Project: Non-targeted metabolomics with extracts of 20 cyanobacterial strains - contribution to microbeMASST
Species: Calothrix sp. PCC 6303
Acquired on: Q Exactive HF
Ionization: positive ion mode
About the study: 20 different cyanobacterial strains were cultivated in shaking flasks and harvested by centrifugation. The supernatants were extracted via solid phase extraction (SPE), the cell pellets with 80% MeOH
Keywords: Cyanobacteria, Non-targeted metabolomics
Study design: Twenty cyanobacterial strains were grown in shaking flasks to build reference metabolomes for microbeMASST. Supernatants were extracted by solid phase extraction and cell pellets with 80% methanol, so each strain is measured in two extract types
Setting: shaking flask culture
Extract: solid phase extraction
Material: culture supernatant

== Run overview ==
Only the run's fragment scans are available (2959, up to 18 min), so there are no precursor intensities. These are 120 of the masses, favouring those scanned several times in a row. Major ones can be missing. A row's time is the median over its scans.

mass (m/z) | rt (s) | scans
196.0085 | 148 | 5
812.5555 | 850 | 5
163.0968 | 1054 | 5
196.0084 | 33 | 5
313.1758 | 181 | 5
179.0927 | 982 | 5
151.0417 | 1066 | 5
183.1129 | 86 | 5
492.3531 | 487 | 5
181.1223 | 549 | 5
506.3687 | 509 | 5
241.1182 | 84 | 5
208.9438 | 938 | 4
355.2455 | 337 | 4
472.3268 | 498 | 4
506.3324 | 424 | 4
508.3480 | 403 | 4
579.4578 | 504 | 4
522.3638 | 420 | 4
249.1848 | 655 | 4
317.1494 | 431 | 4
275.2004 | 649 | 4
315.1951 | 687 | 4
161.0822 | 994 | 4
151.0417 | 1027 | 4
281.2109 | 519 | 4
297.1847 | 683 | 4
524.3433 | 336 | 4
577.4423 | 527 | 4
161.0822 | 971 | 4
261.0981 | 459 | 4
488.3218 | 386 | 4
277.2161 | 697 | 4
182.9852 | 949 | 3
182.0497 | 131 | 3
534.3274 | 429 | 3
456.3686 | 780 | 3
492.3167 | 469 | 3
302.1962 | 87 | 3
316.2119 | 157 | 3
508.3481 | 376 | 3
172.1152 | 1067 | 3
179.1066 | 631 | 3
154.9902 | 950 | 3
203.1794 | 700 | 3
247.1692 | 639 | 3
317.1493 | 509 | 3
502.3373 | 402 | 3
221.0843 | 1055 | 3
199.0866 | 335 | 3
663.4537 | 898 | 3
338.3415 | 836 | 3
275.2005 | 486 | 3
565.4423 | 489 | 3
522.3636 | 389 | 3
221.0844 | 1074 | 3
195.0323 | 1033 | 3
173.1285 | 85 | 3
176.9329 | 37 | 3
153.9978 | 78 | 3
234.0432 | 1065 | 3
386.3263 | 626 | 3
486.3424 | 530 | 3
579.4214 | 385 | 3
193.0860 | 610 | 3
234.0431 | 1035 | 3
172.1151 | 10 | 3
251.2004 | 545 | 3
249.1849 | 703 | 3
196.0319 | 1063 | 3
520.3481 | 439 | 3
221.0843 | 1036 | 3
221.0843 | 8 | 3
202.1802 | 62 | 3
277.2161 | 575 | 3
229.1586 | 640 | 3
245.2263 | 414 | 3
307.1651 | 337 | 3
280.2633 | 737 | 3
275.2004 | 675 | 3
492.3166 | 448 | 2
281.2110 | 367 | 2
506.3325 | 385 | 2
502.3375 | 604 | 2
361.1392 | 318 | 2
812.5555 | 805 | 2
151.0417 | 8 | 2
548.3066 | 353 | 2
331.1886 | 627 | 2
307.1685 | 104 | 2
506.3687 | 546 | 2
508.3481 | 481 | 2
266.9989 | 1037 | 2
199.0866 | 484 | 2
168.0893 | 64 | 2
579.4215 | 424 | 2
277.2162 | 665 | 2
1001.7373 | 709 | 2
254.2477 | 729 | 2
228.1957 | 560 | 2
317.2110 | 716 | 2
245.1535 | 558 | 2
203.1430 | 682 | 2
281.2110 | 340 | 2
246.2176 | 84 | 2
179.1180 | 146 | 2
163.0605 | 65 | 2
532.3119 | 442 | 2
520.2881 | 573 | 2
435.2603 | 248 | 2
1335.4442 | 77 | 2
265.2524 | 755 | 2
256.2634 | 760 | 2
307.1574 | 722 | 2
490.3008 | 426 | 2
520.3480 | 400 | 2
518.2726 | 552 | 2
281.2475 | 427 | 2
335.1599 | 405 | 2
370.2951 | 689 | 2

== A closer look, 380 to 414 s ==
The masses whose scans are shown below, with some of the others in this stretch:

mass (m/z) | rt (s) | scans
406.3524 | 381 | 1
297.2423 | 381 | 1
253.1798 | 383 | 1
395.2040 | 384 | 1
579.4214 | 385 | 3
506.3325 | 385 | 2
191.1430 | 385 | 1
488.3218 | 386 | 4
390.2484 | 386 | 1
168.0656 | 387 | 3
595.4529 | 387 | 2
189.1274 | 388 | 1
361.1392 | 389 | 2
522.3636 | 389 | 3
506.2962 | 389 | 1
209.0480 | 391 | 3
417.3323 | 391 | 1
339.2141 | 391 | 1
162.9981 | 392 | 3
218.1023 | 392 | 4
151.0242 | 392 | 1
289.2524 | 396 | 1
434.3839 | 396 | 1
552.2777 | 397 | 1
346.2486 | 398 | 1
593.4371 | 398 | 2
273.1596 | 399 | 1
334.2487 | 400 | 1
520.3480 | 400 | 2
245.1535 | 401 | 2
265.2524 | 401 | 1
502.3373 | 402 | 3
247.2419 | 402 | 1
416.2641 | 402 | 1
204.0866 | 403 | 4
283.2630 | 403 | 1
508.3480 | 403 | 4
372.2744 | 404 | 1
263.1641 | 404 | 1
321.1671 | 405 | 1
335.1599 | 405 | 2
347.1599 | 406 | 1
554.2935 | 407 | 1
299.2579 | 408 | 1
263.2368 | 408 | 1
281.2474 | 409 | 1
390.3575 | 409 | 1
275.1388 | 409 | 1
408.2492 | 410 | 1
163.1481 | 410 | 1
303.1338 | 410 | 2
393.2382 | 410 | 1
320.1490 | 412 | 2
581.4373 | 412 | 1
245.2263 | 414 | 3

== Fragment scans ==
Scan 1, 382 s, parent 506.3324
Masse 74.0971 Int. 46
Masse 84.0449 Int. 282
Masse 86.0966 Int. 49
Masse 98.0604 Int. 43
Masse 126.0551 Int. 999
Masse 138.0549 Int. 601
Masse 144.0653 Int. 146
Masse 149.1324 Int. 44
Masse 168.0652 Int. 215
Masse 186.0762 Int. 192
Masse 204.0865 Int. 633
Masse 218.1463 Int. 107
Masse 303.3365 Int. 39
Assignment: Small ions: 144.0653 C6H10NO3+, 138.0549 C7H8NO2+, 126.0551 C6H8NO2+, 84.0449 C4H6NO+.

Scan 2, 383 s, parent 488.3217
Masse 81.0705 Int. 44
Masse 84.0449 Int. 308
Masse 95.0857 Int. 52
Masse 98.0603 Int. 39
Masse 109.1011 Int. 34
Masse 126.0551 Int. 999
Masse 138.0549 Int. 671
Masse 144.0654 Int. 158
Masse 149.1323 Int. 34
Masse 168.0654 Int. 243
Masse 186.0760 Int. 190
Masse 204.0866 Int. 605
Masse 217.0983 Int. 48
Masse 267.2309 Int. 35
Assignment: Small ions: 168.0654 C8H10NO3+, 144.0654 C6H10NO3+, 138.0549 C7H8NO2+, 126.0551 C6H8NO2+, 95.0857 C7H11+, 84.0449 C4H6NO+.

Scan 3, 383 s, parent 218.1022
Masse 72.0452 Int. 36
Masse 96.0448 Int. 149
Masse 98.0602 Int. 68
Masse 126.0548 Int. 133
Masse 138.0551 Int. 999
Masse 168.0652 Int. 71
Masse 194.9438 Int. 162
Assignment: The ion is C9H16NO5+. (p = 1.00).
Annotated peaks: 96.0448: C5H6NO+; 98.0602: C5H8NO+; 126.0548: C6H8NO2+ loss of C3H8O3; 138.0551: C7H8NO2+; 168.0652: C8H10NO3+

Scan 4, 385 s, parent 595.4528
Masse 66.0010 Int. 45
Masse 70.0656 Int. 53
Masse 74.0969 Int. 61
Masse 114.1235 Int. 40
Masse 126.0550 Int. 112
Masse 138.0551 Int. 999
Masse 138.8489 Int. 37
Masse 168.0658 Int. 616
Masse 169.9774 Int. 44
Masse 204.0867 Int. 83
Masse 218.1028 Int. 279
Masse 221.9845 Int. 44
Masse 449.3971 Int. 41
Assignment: Small ions: 168.0658 C8H10NO3+, 138.0551 C7H8NO2+, 126.0550 C6H8NO2+, 74.0969 C4H12N+, 70.0656 C4H8N+.

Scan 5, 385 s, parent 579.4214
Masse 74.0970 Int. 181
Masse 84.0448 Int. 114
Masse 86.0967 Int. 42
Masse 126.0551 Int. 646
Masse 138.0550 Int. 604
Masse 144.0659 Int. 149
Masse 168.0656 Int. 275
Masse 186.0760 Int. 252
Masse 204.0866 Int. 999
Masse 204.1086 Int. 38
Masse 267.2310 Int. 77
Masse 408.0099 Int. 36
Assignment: Small ions: 168.0656 C8H10NO3+, 144.0659 C6H10NO3+, 138.0550 C7H8NO2+, 126.0551 C6H8NO2+, 84.0448 C4H6NO+, 74.0970 C4H12N+.

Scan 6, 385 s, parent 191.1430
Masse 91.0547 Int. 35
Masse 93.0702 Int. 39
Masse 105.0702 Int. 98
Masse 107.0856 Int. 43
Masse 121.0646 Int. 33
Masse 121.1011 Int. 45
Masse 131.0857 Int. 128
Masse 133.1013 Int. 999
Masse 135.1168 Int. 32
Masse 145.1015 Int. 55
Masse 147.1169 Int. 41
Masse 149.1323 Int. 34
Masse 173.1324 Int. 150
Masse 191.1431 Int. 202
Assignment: The ion is C13H19O+. (p = 1.00).
Annotated peaks: 105.0702: C8H9+ loss of C5H10O; 107.0856: C8H11+ loss of C5H8O; 121.1011: C9H13+ loss of C4H6O; 131.0857: C10H11+ loss of C3H8O; 133.1013: C10H13+ loss of C3H6O; 145.1015: C11H13+ loss of C2H6O; 147.1169: C11H15+ loss of C2H4O; 173.1324: C13H17+ loss of H2O; 191.1431: precursor

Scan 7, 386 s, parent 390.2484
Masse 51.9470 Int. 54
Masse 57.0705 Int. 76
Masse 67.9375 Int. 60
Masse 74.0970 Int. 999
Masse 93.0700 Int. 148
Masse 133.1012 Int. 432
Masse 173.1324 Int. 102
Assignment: The ion is C19H36NO7+. This ion alone may not settle the call. (p = 0.97).
Annotated peaks: 57.0705: C4H9+; 93.0700: C7H9+; 133.1012: C10H13+; 173.1324: C13H17+

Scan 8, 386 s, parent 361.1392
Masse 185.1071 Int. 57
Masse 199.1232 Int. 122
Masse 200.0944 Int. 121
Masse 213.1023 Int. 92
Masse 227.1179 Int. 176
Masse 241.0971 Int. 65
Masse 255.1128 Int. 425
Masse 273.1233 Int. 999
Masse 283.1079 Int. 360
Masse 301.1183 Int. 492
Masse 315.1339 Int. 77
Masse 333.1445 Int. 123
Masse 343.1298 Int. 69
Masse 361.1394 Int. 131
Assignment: Likely formula C18H20N2O6 ([M+H]+, ion C18H21N2O6+). (p = 0.97).
Annotated peaks: 185.1071: C12H13N2+; 199.1232: C13H15N2+; 200.0944: C12H12N2O+•; 213.1023: C13H13N2O+; 227.1179: C14H15N2O+; 241.0971: C14H13N2O2+; 255.1128: C15H15N2O2+; 273.1233: C15H17N2O3+ loss of C3H4O3; 283.1079: C16H15N2O3+ loss of C2H6O3; 301.1183: C16H17N2O4+ loss of C2H4O2; 315.1339: C17H19N2O4+ loss of CH2O2; 333.1445: C17H21N2O5+ loss of CO; 343.1298: C18H19N2O5+ loss of H2O; 361.1394: precursor
Candidates for C18H20N2O6 [M+H]+, with the chance of each: 0.09 CC1=C(CCC(=O)O)C(=Cc2[nH]c(C=O)c(C)c2CCC(=O)O)NC1=O (in silico); 0.03 Cc1c(-c2[nH]c(C=O)c(CCC(=O)O)c2C)[nH]c(C=O)c1CCC(=O)O (in silico); 0.03 Cc1c(C=O)[nH]c(-c2[nH]c(C=O)c(C)c2CCC(=O)O)c1CCC(=O)O (in silico); 0.85 not listed

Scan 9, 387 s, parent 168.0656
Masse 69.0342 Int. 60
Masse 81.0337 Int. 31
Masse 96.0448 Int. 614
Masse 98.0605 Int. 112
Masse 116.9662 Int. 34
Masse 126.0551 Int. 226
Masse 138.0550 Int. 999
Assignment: The ion is C8H10NO3+. Possibly formed in the source. (p = 1.00).
Annotated peaks: 69.0342: C4H5O+ loss of C4H5NO2; 96.0448: C5H6NO+ loss of C3H4O2; 98.0605: C5H8NO+ loss of C3H2O2; 126.0551: C6H8NO2+ loss of C2H2O; 138.0550: C7H8NO2+ loss of CH2O

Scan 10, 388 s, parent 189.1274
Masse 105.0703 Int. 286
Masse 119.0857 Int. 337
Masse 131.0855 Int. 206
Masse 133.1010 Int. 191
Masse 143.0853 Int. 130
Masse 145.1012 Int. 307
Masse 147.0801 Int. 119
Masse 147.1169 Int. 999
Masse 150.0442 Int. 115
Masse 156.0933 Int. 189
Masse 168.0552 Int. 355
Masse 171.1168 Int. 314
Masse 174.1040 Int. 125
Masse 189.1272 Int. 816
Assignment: The ion is C13H17O+. (p = 1.00).
Annotated peaks: 105.0703: C8H9+ loss of C5H8O; 119.0857: C9H11+ loss of C4H6O; 131.0855: C10H11+ loss of C3H6O; 133.1010: C10H13+ loss of C3H4O; 143.0853: C11H11+ loss of C2H6O; 145.1012: C11H13+ loss of C2H4O; 147.0801: C10H11O+ loss of C3H6; 147.1169: C11H15+ loss of C2H2O; 156.0933: C12H12+•; 171.1168: C13H15+ loss of H2O; 174.1040: C12H14O+•; 189.1272: precursor

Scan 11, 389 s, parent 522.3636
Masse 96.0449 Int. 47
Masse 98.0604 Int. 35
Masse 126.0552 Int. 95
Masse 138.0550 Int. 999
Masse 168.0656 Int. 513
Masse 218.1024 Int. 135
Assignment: Small ions: 168.0656 C8H10NO3+, 138.0550 C7H8NO2+, 126.0552 C6H8NO2+.

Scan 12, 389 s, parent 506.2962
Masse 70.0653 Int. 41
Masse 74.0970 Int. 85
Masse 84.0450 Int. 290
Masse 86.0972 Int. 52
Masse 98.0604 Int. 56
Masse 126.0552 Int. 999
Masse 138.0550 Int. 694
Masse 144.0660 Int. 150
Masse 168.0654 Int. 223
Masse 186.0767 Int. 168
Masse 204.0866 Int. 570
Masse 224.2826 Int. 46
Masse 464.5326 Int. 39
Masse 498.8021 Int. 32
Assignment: Small ions: 168.0654 C8H10NO3+, 144.0660 C6H10NO3+, 138.0550 C7H8NO2+, 126.0552 C6H8NO2+, 98.0604 C5H8NO+, 84.0450 C4H6NO+, 74.0970 C4H12N+.

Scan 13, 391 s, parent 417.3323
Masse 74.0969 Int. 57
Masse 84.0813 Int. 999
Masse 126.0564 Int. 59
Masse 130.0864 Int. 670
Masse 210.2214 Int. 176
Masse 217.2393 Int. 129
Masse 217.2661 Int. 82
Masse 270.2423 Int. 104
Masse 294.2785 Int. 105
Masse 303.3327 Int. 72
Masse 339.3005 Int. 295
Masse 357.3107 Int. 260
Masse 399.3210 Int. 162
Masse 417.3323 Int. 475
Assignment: Likely formula C22H44N2O5 ([M+H]+, ion C22H45N2O5+). (p = 0.88).
Annotated peaks: 74.0969: C4H12N+; 84.0813: C5H10N+; 130.0864: C6H12NO2+; 210.2214: C14H28N+; 270.2423: C16H32NO2+; 339.3005: C20H39N2O2+ loss of C2H6O3; 417.3323: precursor

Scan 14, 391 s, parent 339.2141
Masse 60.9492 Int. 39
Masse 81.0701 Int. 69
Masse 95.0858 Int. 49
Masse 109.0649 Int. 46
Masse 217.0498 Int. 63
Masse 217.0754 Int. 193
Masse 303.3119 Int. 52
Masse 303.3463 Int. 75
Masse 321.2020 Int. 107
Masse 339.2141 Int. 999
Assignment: Small ions: 109.0649 C7H9O+, 95.0858 C7H11+, 81.0701 C6H9+.

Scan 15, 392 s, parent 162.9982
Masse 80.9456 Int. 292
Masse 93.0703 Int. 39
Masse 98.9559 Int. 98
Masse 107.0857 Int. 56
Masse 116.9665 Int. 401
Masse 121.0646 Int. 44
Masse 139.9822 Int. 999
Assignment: Reads as inorganic or metal-containing ion. (p = 0.80)

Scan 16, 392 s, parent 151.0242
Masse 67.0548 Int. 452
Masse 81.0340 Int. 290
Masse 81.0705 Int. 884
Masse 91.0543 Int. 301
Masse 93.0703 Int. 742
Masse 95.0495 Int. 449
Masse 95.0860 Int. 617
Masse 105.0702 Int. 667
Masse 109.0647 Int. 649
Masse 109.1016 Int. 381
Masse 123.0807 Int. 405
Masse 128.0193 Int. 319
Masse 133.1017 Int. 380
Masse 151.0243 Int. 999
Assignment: Small ions: 81.0340 C5H5O+.

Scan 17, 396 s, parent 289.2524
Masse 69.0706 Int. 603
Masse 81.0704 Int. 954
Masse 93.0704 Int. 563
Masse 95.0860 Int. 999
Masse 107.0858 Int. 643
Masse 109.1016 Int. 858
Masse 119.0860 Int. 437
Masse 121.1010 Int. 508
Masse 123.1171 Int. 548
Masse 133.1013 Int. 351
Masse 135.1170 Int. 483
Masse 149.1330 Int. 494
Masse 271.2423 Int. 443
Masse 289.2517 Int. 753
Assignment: The ion is C20H33O+. (p = 1.00).
Annotated peaks: 69.0706: C5H9+; 81.0704: C6H9+; 93.0704: C7H9+; 95.0860: C7H11+; 107.0858: C8H11+; 109.1016: C8H13+; 119.0860: C9H11+; 121.1010: C9H13+; 123.1171: C9H15+; 133.1013: C10H13+; 135.1170: C10H15+; 149.1330: C11H17+; 271.2423: C20H31+ loss of H2O; 289.2517: precursor

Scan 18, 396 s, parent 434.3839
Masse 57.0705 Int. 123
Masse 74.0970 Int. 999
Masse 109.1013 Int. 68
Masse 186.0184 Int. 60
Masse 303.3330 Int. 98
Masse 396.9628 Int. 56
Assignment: Candidate ion formulas, none certain: C24H52NO5+, score 0.53. Under C24H52NO5+: peaks explained: 109.1013 C8H13+, 57.0705 C4H9+.

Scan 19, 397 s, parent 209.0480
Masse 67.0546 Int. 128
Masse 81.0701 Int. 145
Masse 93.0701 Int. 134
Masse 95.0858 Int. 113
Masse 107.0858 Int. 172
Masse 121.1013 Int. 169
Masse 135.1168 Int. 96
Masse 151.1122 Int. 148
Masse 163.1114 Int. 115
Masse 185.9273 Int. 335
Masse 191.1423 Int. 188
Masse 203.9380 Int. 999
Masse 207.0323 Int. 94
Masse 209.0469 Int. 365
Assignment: Reads as inorganic or metal-containing ion. A better scan would help confirm this. (p = 0.78)

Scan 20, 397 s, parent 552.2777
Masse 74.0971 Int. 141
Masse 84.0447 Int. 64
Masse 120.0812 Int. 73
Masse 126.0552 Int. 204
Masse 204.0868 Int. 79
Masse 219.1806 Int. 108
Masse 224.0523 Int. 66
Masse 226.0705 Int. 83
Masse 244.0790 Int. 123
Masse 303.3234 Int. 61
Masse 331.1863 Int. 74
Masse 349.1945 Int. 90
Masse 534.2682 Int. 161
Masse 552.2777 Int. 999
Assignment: Ion formula probably C26H43NNaO10+. (p = 0.73).
Annotated peaks: 74.0971: C4H12N+; 84.0447: C4H6NO+; 120.0812: C8H10N+; 126.0552: C6H8NO2+; 204.0868: C8H14NO5+; 226.0705: C10H12NO5+; 244.0790: C8H15NNaO6+; 534.2682: C26H41NNaO9+ loss of H2O; 552.2777: precursor

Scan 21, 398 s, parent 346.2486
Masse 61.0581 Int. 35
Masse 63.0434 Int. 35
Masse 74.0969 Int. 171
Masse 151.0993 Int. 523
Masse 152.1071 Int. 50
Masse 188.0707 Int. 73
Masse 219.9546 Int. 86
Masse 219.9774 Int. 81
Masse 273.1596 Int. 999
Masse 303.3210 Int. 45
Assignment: Candidate ion formulas, none certain: C20H32N3O2+, score 0.81. Top candidate: [M+H]+ of C20H31N3O2. Under C20H32N3O2+: fragment formulas: 273.1596 C16H21N2O2+, 188.0707 C11H10NO2+, 152.1071 C9H14NO+, 74.0969 C4H12N+.

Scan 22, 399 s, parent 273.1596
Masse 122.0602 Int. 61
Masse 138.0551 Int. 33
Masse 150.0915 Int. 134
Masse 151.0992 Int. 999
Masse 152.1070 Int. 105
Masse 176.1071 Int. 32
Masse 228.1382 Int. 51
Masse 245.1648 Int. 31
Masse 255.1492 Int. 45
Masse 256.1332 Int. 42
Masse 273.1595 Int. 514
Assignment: The ion is C16H21N2O2+. (p = 0.99).
Annotated peaks: 122.0602: C7H8NO+; 150.0915: C9H12NO+; 151.0992: C9H13NO+•; 152.1070: C9H14NO+; 228.1382: C15H18NO+ loss of CH3NO; 255.1492: C16H19N2O+ loss of H2O; 256.1332: C16H18NO2+ loss of NH3; 273.1595: precursor

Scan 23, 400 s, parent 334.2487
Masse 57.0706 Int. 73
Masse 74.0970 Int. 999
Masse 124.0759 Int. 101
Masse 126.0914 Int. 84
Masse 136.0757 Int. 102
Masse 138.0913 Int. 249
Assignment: Level 4: C19H31N3O2 | [M+H]+.
Annotated peaks: 57.0706: C4H9+; 74.0970: C4H12N+; 124.0759: C7H10NO+; 126.0914: C7H12NO+; 136.0757: C8H10NO+; 138.0913: C8H12NO+

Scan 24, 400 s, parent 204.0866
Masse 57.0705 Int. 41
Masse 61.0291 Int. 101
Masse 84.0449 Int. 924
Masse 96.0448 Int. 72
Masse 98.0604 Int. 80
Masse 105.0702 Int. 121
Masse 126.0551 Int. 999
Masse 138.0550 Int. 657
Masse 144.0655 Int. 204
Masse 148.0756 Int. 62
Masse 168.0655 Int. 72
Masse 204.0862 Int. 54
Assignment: The ion is C8H14NO5+. (p = 1.00).
Annotated peaks: 57.0705: C4H9+; 61.0291: C2H5O2+; 84.0449: C4H6NO+; 96.0448: C5H6NO+; 98.0604: C5H8NO+; 126.0551: C6H8NO2+ loss of C2H6O3; 138.0550: C7H8NO2+; 144.0655: C6H10NO3+ loss of C2H4O2; 168.0655: C8H10NO3+ loss of 2 H2O; 204.0862: precursor

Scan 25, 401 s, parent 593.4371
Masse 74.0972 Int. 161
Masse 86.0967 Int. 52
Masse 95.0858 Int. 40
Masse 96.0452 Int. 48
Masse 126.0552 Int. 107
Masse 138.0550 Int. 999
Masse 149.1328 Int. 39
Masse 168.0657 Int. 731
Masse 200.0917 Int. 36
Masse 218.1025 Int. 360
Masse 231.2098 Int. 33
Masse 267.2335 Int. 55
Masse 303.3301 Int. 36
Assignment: Small ions: 168.0657 C8H10NO3+, 138.0550 C7H8NO2+, 126.0552 C6H8NO2+, 86.0967 C5H12N+.

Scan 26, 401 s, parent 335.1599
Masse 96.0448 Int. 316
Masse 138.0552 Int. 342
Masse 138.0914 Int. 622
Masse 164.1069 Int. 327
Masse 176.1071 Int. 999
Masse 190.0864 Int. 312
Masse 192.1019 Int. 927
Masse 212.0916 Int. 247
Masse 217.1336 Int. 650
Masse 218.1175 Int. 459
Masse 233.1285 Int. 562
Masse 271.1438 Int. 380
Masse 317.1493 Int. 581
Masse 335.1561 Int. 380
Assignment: The ion is C17H23N2O5+. (p = 0.97).
Annotated peaks: 96.0448: C5H6NO+; 138.0552: C7H8NO2+; 138.0914: C8H12NO+; 164.1069: C10H14NO+; 176.1071: C11H14NO+; 190.0864: C11H12NO2+; 192.1019: C11H14NO2+; 212.0916: C10H14NO4+; 217.1336: C13H17N2O+; 218.1175: C13H16NO2+; 233.1285: C13H17N2O2+; 271.1438: C16H19N2O2+ loss of CH2O2 + H2O; 317.1493: C17H21N2O4+ loss of H2O

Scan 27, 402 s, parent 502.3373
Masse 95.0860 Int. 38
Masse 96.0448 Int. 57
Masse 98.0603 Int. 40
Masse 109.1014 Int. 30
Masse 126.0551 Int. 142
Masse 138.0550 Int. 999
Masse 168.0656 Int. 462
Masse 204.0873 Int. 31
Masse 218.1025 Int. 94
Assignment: Small ions: 168.0656 C8H10NO3+, 138.0550 C7H8NO2+, 126.0551 C6H8NO2+, 96.0448 C5H6NO+.

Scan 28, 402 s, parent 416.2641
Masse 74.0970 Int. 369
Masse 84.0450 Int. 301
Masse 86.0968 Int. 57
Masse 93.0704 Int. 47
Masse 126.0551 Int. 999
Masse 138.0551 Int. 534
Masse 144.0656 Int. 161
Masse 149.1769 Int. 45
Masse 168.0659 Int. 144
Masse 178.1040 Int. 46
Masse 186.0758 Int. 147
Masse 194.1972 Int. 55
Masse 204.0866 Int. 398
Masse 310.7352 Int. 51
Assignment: Likely formula C21H37NO7 ([M+H]+, ion C21H38NO7+). (p = 0.72).
Annotated peaks: 74.0970: C4H12N+; 84.0450: C4H6NO+; 86.0968: C5H12N+; 93.0704: C7H9+; 126.0551: C6H8NO2+; 138.0551: C7H8NO2+; 144.0656: C6H10NO3+; 168.0659: C8H10NO3+; 186.0758: C8H12NO4+; 204.0866: C8H14NO5+

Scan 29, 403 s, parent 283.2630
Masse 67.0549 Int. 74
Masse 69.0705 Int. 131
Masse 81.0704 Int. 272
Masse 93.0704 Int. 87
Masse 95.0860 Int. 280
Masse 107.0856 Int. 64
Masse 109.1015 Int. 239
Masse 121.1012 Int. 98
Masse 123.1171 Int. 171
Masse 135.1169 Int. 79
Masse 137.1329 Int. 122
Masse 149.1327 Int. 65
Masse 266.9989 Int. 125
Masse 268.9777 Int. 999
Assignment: Likely formula C18H34O2 ([M+H]+, ion C18H35O2+). (p = 0.76).
Annotated peaks: 67.0549: C5H7+; 69.0705: C5H9+; 81.0704: C6H9+; 93.0704: C7H9+; 95.0860: C7H11+; 107.0856: C8H11+; 109.1015: C8H13+; 121.1012: C9H13+; 123.1171: C9H15+; 135.1169: C10H15+; 137.1329: C10H17+; 149.1327: C11H17+

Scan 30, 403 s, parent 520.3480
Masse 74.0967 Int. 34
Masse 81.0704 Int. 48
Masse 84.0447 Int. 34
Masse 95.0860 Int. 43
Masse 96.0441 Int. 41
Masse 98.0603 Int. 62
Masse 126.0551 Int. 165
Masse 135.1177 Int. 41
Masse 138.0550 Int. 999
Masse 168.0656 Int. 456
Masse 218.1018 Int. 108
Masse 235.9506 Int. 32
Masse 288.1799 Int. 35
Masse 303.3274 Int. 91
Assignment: Ion formula probably C26H50NO9+. (p = 0.51).
Annotated peaks: 81.0704: C6H9+; 95.0860: C7H11+; 96.0441: C5H6NO+; 98.0603: C5H8NO+; 126.0551: C6H8NO2+; 135.1177: C10H15+; 138.0550: C7H8NO2+; 168.0656: C8H10NO3+; 218.1018: C9H16NO5+

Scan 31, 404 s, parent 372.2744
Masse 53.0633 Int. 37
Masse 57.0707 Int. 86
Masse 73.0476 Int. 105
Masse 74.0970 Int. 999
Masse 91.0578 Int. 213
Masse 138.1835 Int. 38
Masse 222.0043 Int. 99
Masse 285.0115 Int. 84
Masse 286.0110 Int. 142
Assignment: Ion formula probably C20H38NO5+. (p = 0.60).
Annotated peaks: 57.0707: C4H9+; 74.0970: C4H12N+

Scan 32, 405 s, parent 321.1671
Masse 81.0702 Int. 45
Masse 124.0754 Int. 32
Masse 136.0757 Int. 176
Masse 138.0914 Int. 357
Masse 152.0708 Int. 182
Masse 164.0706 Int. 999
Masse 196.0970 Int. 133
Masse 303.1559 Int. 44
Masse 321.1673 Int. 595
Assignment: Ion formula probably C16H26NaO5+. The call may need more than this one scan. Much of the strong signal is not assigned to this ion.

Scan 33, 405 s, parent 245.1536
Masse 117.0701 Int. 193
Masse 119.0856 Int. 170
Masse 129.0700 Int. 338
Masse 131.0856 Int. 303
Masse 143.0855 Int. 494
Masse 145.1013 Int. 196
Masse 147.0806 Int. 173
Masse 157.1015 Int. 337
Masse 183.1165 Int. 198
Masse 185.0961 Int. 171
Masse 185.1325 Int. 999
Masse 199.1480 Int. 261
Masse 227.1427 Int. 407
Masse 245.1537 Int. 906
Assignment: The ion is C16H21O2+. (p = 1.00).
Annotated peaks: 117.0701: C9H9+; 119.0856: C9H11+; 129.0700: C10H9+; 131.0856: C10H11+; 143.0855: C11H11+; 145.1013: C11H13+; 147.0806: C10H11O+ loss of C6H10O; 157.1015: C12H13+ loss of C4H8O2; 183.1165: C14H15+ loss of C2H6O2; 185.0961: C13H13O+ loss of C3H8O; 185.1325: C14H17+ loss of C2H4O2; 199.1480: C15H19+ loss of CH2O2; 227.1427: C16H19O+ loss of H2O; 245.1537: precursor

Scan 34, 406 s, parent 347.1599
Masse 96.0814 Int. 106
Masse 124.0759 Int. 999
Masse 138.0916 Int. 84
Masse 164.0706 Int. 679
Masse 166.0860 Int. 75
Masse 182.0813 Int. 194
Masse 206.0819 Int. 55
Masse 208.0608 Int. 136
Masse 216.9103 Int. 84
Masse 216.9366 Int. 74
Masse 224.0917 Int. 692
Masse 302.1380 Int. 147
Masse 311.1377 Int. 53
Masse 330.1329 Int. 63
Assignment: Ion formula probably C18H23N2O5+. (p = 0.66).
Annotated peaks: 96.0814: C6H10N+; 124.0759: C7H10NO+; 138.0916: C8H12NO+; 164.0706: C9H10NO2+; 166.0860: C9H12NO2+; 182.0813: C9H12NO3+; 206.0819: C11H12NO3+; 208.0608: C10H10NO4+; 224.0917: C11H14NO4+

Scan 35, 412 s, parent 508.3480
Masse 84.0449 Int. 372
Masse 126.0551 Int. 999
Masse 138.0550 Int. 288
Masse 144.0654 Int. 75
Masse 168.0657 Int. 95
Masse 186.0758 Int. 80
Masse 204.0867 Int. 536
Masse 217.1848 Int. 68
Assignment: Candidate ion formulas, none certain: C25H50NO9+, score 0.83. Under C25H50NO9+: fragments: 204.0867 C8H14NO5+, 186.0758 C8H12NO4+, 168.0657 C8H10NO3+.

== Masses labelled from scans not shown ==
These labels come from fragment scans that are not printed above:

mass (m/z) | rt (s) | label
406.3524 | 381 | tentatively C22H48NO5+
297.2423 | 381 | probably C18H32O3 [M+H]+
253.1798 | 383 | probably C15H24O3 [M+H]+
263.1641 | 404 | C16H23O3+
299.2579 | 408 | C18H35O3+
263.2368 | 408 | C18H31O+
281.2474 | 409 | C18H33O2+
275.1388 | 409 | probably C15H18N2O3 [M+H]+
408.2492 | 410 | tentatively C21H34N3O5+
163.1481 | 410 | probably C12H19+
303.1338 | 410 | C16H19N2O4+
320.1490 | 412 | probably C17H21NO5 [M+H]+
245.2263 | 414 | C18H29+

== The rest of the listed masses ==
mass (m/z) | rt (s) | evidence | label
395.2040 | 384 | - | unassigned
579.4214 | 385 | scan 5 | unassigned
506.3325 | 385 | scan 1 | unassigned
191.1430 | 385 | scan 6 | C13H19O+
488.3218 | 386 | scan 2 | unassigned
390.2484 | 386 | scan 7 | probably C19H36NO7+
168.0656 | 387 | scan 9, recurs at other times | C8H10NO3+ (perhaps background, or a peak's tail)
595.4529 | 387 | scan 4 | unassigned
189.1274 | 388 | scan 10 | C13H17O+
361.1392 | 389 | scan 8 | probably C18H20N2O6 [M+H]+
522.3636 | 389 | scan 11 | unassigned
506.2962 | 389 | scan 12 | unassigned
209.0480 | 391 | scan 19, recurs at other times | probably an inorganic or metal-containing ion (perhaps background, or a peak's tail)
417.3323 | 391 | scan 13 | probably C22H44N2O5 [M+H]+
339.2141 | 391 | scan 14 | unassigned
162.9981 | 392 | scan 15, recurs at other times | probably an inorganic or metal-containing ion (perhaps background, or a peak's tail)
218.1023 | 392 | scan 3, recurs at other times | C9H16NO5+ (perhaps background, or a peak's tail)
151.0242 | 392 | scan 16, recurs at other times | unassigned (perhaps background, or a peak's tail)
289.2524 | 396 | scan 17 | C20H33O+
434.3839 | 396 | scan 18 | unassigned
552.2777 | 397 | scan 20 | tentatively C26H43NNaO10+
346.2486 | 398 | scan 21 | unassigned
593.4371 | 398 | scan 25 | unassigned
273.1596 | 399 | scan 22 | C16H21N2O2+
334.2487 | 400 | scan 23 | probably C19H31N3O2 [M+H]+
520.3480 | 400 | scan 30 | tentatively C26H50NO9+
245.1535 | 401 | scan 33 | C16H21O2+
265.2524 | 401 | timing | probably [M+H-H2O]+ of the molecule that gives 283.2630 (C18H34O2)
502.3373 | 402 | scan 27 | unassigned
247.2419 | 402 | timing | probably [M+H-2H2O]+ of the molecule that gives 283.2630 (C18H34O2)
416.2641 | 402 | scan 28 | probably C21H37NO7 [M+H]+
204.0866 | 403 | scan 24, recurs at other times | C8H14NO5+ (perhaps background, or a peak's tail)
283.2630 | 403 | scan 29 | probably C18H34O2 [M+H]+
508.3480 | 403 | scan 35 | unassigned
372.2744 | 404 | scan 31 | tentatively C20H38NO5+
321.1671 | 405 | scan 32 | tentatively C16H26NaO5+ (the spectrum may be mixed)
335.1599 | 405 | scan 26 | C17H23N2O5+
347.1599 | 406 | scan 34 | tentatively C18H23N2O5+
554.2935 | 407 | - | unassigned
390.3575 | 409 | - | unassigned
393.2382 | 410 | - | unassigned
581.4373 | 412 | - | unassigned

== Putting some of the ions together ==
- At 403 s, 3 masses probably come from one molecule, C18H34O2: 283.2630 [M+H]+, 265.2524 [M+H-H2O]+ and 247.2419 [M+H-2H2O]+.